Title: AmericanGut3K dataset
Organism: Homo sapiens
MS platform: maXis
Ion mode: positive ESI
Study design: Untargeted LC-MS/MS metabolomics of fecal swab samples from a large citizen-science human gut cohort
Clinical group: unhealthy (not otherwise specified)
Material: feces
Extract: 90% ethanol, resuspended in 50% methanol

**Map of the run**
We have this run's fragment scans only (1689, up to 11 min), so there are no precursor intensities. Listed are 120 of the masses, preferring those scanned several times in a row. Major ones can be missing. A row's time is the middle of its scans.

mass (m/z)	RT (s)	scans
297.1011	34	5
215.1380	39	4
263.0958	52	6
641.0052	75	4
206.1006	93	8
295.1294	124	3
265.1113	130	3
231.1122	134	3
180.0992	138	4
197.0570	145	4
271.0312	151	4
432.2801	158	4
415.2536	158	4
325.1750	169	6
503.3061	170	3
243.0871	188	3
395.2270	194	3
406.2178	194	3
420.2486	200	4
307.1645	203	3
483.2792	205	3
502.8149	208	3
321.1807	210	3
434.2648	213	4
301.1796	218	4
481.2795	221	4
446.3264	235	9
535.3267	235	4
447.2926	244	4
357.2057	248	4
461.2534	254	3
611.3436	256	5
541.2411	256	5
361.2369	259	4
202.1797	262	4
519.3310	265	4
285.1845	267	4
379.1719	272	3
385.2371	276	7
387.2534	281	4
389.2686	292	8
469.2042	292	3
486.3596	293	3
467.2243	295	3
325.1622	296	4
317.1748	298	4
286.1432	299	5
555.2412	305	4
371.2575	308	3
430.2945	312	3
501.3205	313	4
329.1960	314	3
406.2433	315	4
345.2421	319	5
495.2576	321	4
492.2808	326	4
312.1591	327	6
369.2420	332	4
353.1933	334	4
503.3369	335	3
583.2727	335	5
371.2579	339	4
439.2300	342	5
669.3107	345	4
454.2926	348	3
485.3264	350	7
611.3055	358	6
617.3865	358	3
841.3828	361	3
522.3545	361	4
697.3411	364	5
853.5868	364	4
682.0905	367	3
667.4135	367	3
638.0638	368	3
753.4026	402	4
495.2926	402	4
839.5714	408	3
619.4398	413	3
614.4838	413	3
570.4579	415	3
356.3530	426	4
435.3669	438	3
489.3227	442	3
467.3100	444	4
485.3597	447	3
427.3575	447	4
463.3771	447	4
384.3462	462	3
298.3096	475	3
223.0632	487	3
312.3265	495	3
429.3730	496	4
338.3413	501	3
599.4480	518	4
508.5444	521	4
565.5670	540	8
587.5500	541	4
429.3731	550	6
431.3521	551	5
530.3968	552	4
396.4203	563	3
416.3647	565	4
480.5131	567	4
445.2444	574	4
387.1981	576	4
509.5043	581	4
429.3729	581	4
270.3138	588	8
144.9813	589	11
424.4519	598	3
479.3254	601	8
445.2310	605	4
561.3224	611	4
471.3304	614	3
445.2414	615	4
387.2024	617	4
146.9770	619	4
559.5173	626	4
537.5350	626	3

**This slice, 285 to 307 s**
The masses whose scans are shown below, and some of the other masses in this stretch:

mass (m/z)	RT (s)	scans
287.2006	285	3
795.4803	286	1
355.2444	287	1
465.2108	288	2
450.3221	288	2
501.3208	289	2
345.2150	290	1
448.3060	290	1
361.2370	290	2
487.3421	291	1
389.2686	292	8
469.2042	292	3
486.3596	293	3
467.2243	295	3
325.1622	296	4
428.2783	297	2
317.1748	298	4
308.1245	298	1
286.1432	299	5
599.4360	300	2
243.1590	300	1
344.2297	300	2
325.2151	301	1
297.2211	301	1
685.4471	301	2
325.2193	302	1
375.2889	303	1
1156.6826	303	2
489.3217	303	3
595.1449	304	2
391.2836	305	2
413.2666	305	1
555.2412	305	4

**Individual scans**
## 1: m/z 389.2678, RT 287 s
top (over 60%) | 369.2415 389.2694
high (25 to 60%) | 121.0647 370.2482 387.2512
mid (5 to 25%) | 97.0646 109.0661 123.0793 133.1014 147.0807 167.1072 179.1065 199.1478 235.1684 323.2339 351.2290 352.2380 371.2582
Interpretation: Composition C24H37O4+; not identified further.

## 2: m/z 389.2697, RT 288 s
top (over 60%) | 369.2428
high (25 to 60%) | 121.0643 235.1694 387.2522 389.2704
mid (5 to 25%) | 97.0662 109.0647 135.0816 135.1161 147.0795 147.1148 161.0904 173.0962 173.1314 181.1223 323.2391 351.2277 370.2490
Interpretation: Composition C24H37O4+; not identified further.

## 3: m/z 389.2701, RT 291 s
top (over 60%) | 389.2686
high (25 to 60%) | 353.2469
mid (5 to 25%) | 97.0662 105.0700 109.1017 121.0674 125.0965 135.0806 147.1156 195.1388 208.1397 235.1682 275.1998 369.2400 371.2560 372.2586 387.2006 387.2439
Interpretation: Best ion formula, uncertain: C24H37O4+.

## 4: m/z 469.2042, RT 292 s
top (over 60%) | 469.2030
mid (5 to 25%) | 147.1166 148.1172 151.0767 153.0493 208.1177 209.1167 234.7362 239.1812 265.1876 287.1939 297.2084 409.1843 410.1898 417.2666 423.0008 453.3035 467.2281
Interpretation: Best ion formula, uncertain: C21H34NaO10+. This scan alone may not settle the call.

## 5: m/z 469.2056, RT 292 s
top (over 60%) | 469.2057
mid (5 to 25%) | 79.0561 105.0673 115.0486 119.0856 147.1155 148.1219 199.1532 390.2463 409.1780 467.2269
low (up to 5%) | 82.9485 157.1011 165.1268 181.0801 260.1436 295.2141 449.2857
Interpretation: Fragments with one fitting formula: 157.1011 C12H13+, 119.0856 C9H11+.

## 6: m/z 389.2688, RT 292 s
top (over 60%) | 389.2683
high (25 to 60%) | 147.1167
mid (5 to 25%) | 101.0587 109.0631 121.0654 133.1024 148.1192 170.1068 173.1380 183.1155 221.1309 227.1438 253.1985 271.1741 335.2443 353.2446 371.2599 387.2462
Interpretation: Composition C24H37O4+; not identified further.

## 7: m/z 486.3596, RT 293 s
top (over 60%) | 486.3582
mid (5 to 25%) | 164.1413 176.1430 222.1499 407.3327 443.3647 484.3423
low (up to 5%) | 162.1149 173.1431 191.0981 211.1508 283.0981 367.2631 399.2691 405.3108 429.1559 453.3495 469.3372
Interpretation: Unknown.

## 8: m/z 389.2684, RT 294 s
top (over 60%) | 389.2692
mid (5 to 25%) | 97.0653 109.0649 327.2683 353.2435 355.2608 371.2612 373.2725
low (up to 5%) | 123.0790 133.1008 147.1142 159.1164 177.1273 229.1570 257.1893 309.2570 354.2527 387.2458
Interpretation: Likely formula C24H36O4 ([M+H]+, ion C24H37O4+).

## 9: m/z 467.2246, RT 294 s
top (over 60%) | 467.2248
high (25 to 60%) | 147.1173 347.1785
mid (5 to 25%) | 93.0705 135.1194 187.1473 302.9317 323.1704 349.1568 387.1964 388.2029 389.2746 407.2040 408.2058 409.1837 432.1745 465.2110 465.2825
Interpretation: Best ion formula, uncertain: C22H36NaO9+. This scan alone may not settle the call.

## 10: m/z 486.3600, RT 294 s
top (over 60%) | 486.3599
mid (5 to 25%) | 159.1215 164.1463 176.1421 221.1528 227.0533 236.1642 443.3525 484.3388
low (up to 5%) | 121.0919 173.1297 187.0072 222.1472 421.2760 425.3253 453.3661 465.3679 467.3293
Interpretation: Precursor loses HNCO to 443.3525.

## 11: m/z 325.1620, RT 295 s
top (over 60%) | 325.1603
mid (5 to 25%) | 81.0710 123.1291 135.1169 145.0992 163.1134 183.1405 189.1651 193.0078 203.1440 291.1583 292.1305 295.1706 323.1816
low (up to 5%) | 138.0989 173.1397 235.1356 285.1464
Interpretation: Best ion formula, uncertain: C15H26NaO6+. This scan alone may not settle the call.

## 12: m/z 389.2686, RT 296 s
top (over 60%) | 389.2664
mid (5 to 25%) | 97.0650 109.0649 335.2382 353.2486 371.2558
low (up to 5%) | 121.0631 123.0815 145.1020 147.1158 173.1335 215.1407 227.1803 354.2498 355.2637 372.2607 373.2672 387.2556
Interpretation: Likely formula C24H36O4 ([M+H]+, ion C24H37O4+). Class: Steroids and steroid derivatives.
Structure candidates for C24H36O4 [M+H]+, most likely first: 0.34 12beta-Hydroxy-3-oxochol-4-en-24-oic Acid, CC(CCC(=O)O)C1CCC2C3CCC4=CC(=O)CCC4(C)C3CC(O)C12C | 0.07 7alpha-hydroxy-3-oxochol-4-en-24-oate, CC(CCC(=O)O)C1CCC2C3C(O)CC4=CC(=O)CCC4(C)C3CCC12C | 0.04 CC(CCC(=O)O)C1CCC2C3CCC4=CC(=O)CCC4(C)C3(O)CCC12C | 0.04 6beta-Hydroxy-3-oxochol-4-en-24-oic Acid, CC(CCC(=O)O)C1CCC2C3CC(O)C4=CC(=O)CCC4(C)C3CCC12C | 0.51 something else
Peaks: 97.0650 C6H9O+ | 109.0649 C7H9O+ | 147.1158 C11H15+ | 227.1803 C17H23+ | 335.2382 C24H31O+ (3 H2O lost) | 353.2486 C24H33O2+ (2 H2O lost) | 371.2558 C24H35O3+ (H2O lost) | 389.2664 C24H37O4+ (precursor)

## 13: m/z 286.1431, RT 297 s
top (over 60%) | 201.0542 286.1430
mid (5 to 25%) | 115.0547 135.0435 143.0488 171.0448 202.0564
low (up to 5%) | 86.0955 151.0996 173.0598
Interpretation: Level 2: Piperine | C17H19NO3 | [M+H]+ | O=C(C=CC=Cc1ccc2c(c1)OCO2)N1CCCCC1. Class: Alkaloids and derivatives.
Peaks: 86.0955 C5H12N+ (*N1CCCCC1) | 115.0547 C9H7+ | 135.0435 C8H7O2+ | 143.0488 C10H7O+ | 171.0448 C11H7O2+ | 173.0598 C11H9O2+ (*C=CC=Cc1ccc2c(c1)OCO2) | 201.0542 C12H9O3+ (*C(=O)C=CC=Cc1ccc2c(c1)OCO2) | 286.1430 C17H20NO3+ (precursor)

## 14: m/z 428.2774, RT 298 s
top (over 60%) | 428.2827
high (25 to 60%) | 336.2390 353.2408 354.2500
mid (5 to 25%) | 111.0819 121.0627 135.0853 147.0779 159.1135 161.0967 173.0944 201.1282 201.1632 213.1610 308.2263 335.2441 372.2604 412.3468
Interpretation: No annotation.

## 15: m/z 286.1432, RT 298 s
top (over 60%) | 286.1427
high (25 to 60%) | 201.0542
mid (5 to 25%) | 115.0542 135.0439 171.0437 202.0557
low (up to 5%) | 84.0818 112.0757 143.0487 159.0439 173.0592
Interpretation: Neutral formula C17H19NO3 ([M+H]+); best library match Piperine, SMILES C1CCCN(C(=O)C=CC=Cc2ccc3c(c2)OCO3)C1. Compound class: Alkaloids and derivatives.
Peaks: 112.0757 C6H10NO+ (*C(=O)N1CCCCC1) | 115.0542 C9H7+ | 135.0439 C8H7O2+ | 143.0487 C10H7O+ | 159.0439 C10H7O2+ | 171.0437 C11H7O2+ | 173.0592 C11H9O2+ (*C=CC=Cc1ccc2c(c1)OCO2) | 201.0542 C12H9O3+ (*C(=O)C=CC=Cc1ccc2c(c1)OCO2) | 286.1427 C17H20NO3+ (precursor)

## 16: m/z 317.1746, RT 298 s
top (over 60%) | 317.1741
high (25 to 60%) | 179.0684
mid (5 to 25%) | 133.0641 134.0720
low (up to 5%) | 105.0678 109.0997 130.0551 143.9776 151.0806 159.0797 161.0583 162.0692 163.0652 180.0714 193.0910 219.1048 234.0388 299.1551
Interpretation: Likely formula C19H24O4 ([M+H]+, ion C19H25O4+).

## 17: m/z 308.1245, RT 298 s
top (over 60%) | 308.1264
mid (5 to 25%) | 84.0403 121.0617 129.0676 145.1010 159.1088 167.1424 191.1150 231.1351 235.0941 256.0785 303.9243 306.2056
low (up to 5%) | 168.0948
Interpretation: Elutes with scan 13, and together they fit one molecule, C17H19NO3, as [M+H]+ there and [M+Na]+ here. So this ion is probably C17H19NNaO3+.

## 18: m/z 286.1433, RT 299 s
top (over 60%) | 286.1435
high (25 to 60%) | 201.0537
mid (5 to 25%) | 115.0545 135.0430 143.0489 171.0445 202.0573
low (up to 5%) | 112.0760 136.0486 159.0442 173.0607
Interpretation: C17H19NO3, seen as [M+H]+. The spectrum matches Piperine, O=C(C=CC=Cc1ccc2c(c1)OCO2)N1CCCCC1 (MSI level 2). (Alkaloids and derivatives).
Peaks: 112.0760 C6H10NO+ (*C(=O)N1CCCCC1) | 115.0545 C9H7+ | 135.0430 C8H7O2+ | 143.0489 C10H7O+ | 159.0442 C10H7O2+ | 171.0445 C11H7O2+ | 201.0537 C12H9O3+ (*C(=O)C=CC=Cc1ccc2c(c1)OCO2) | 286.1435 C17H20NO3+ (precursor)

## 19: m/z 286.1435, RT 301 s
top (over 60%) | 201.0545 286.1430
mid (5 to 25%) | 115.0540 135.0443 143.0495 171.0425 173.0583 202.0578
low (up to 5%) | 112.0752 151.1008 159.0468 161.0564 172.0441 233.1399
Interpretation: Piperine, C17H19NO3, [M+H]+, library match (level 2). SMILES O=C(C=CC=Cc1ccc2c(c1)OCO2)N1CCCCC1. Compound class: Alkaloids and derivatives.
Peaks: 112.0752 C6H10NO+ (*C(=O)N1CCCCC1) | 115.0540 C9H7+ | 135.0443 C8H7O2+ | 143.0495 C10H7O+ | 173.0583 C11H9O2+ (*C=CC=Cc1ccc2c(c1)OCO2) | 201.0545 C12H9O3+ (*C(=O)C=CC=Cc1ccc2c(c1)OCO2) | 286.1430 C17H20NO3+ (precursor)

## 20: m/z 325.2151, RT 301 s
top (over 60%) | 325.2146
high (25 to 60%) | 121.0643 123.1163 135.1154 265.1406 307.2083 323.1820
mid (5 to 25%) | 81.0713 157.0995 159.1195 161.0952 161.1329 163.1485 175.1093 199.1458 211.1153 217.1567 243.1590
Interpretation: Composition C22H29O2+; not identified further. This scan alone may not settle the call.

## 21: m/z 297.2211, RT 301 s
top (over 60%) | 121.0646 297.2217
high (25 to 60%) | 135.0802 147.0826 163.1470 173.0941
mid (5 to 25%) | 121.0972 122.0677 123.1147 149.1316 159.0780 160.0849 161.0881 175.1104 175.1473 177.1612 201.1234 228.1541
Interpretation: Composition C21H29O+; not identified further. This scan alone may not settle the call.
Structure candidates for C21H28O [M+H]+, most likely first: 0.04 C=CC1CCC2C3CC=C4CC(=O)C=CC4(C)C3CCC12C | 0.03 CCC1=CCC2C3CCC4=CC(=O)C=CC4(C)C3CCC12C | 0.03 CC=C1CCC2C3CCC4=CC(=O)C=CC4(C)C3CCC12C | 0.03 CCC1=CC2(C)CCC3C(CCC4=CC(=O)C=CC43C)C2C1 | 0.03 Carijodienone, C=CC1CCC2C3CCC4(C=CC(=O)C=C4C)C3CCC12C | 0.84 something else
Peaks: 121.0646 C8H9O+ | 135.0802 C9H11O+ | 149.1316 C11H17+ | 163.1470 C12H19+ | 175.1104 C12H15O+ | 175.1473 C13H19+ | 297.2217 C21H29O+ (precursor)

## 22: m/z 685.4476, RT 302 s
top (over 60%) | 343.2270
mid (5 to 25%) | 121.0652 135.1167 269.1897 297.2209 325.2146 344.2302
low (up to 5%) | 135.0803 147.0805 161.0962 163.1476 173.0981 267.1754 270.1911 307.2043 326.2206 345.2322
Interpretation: Composition C44H61O6+; not identified further. Class: Steroids and steroid derivatives.
Peaks: 121.0652 C8H9O+ | 135.1167 C10H15+ | 269.1897 C19H25O+ | 297.2209 C21H29O+ | 325.2146 C22H29O2+ | 343.2270 C22H31O3+

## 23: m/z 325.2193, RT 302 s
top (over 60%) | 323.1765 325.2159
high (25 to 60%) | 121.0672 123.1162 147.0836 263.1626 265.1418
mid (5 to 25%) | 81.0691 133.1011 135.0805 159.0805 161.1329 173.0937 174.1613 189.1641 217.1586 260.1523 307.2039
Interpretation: Fragments with one fitting formula: 161.1329 C12H17+, 135.0805 C9H11O+, 133.1011 C10H13+, 123.1162 C9H15+, 81.0691 C6H9+.

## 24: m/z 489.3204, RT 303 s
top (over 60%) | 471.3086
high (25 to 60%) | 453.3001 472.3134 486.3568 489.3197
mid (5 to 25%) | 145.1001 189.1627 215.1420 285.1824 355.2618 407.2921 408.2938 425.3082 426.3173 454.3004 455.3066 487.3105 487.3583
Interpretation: Likely formula C29H44O6 ([M+H]+, ion C29H45O6+).
Peaks: 145.1001 C11H13+ | 189.1627 C14H21+ | 215.1420 C15H19O+ | 355.2618 C24H35O2+ | 407.2921 C28H39O2+ | 453.3001 C29H41O4+ (2 H2O lost) | 471.3086 C29H43O5+ (H2O lost) | 489.3197 C29H45O6+ (precursor)

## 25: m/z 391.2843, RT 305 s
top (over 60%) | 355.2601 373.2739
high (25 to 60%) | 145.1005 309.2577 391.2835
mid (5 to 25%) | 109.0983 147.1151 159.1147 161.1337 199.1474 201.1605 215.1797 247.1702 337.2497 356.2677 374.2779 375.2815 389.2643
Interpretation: [M+H]+ of C24H38O4. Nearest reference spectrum 12-Ketolithocholic acid, CC(CCC(=O)O)C1CCC2C3CCC4CC(O)CCC4(C)C3CC(=O)C12C; the fit is partial, so an isomer is as likely. Belongs to Steroids and steroid derivatives.
Peaks: 145.1005 C11H13+ | 199.1474 C15H19+ | 215.1797 C16H23+ | 247.1702 C16H23O2+ | 309.2577 C23H33+ | 337.2497 C24H33O+ (3 H2O lost) | 355.2601 C24H35O2+ (2 H2O lost) | 373.2739 C24H37O3+ (H2O lost) | 391.2835 C24H39O4+ (precursor)

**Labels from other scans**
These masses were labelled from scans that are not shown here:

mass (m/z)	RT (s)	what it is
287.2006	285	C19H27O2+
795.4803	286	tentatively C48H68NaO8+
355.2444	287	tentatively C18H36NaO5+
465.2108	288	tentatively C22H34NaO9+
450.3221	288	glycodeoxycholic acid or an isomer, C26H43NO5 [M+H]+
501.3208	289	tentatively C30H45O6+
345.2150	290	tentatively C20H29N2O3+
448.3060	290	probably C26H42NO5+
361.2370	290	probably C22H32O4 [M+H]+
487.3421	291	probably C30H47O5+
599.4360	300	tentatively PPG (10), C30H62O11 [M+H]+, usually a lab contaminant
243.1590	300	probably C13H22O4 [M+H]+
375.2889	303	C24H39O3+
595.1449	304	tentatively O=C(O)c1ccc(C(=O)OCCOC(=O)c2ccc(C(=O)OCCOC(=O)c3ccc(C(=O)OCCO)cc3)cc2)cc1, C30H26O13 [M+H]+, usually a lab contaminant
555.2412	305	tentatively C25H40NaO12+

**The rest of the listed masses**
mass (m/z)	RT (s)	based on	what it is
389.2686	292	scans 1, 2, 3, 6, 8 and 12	probably C24H36O4 [M+H]+
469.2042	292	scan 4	tentatively C21H34NaO10+
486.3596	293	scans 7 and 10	unassigned
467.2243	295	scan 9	tentatively C22H36NaO9+
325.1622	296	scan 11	tentatively C15H26NaO6+
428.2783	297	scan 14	unassigned
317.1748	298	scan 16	probably C19H24O4 [M+H]+
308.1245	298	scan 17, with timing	probably [M+Na]+ of the molecule that gives 286.1432 (putatively Piperine)
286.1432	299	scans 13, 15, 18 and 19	putatively Piperine, C17H19NO3 [M+H]+
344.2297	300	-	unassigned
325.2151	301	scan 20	probably C22H29O2+
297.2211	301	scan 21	probably C21H29O+
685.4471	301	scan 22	C44H61O6+
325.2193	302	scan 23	unassigned
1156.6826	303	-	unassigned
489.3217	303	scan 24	probably C29H44O6 [M+H]+
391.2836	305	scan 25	tentatively 12-Ketolithocholic acid or an isomer, C24H38O4 [M+H]+
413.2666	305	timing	probably [M+Na]+ of the molecule that gives 391.2836 (tentatively 12-Ketolithocholic acid or an isomer)

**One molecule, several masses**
- At 299 s, 2 masses probably come from one molecule, putatively Piperine (C17H19NO3): 286.1432 [M+H]+ and 308.1245 [M+Na]+.
- At 305 s, 2 masses probably come from one molecule, tentatively 12-Ketolithocholic acid or an isomer (C24H38O4): 391.2836 [M+H]+ and 413.2666 [M+Na]+.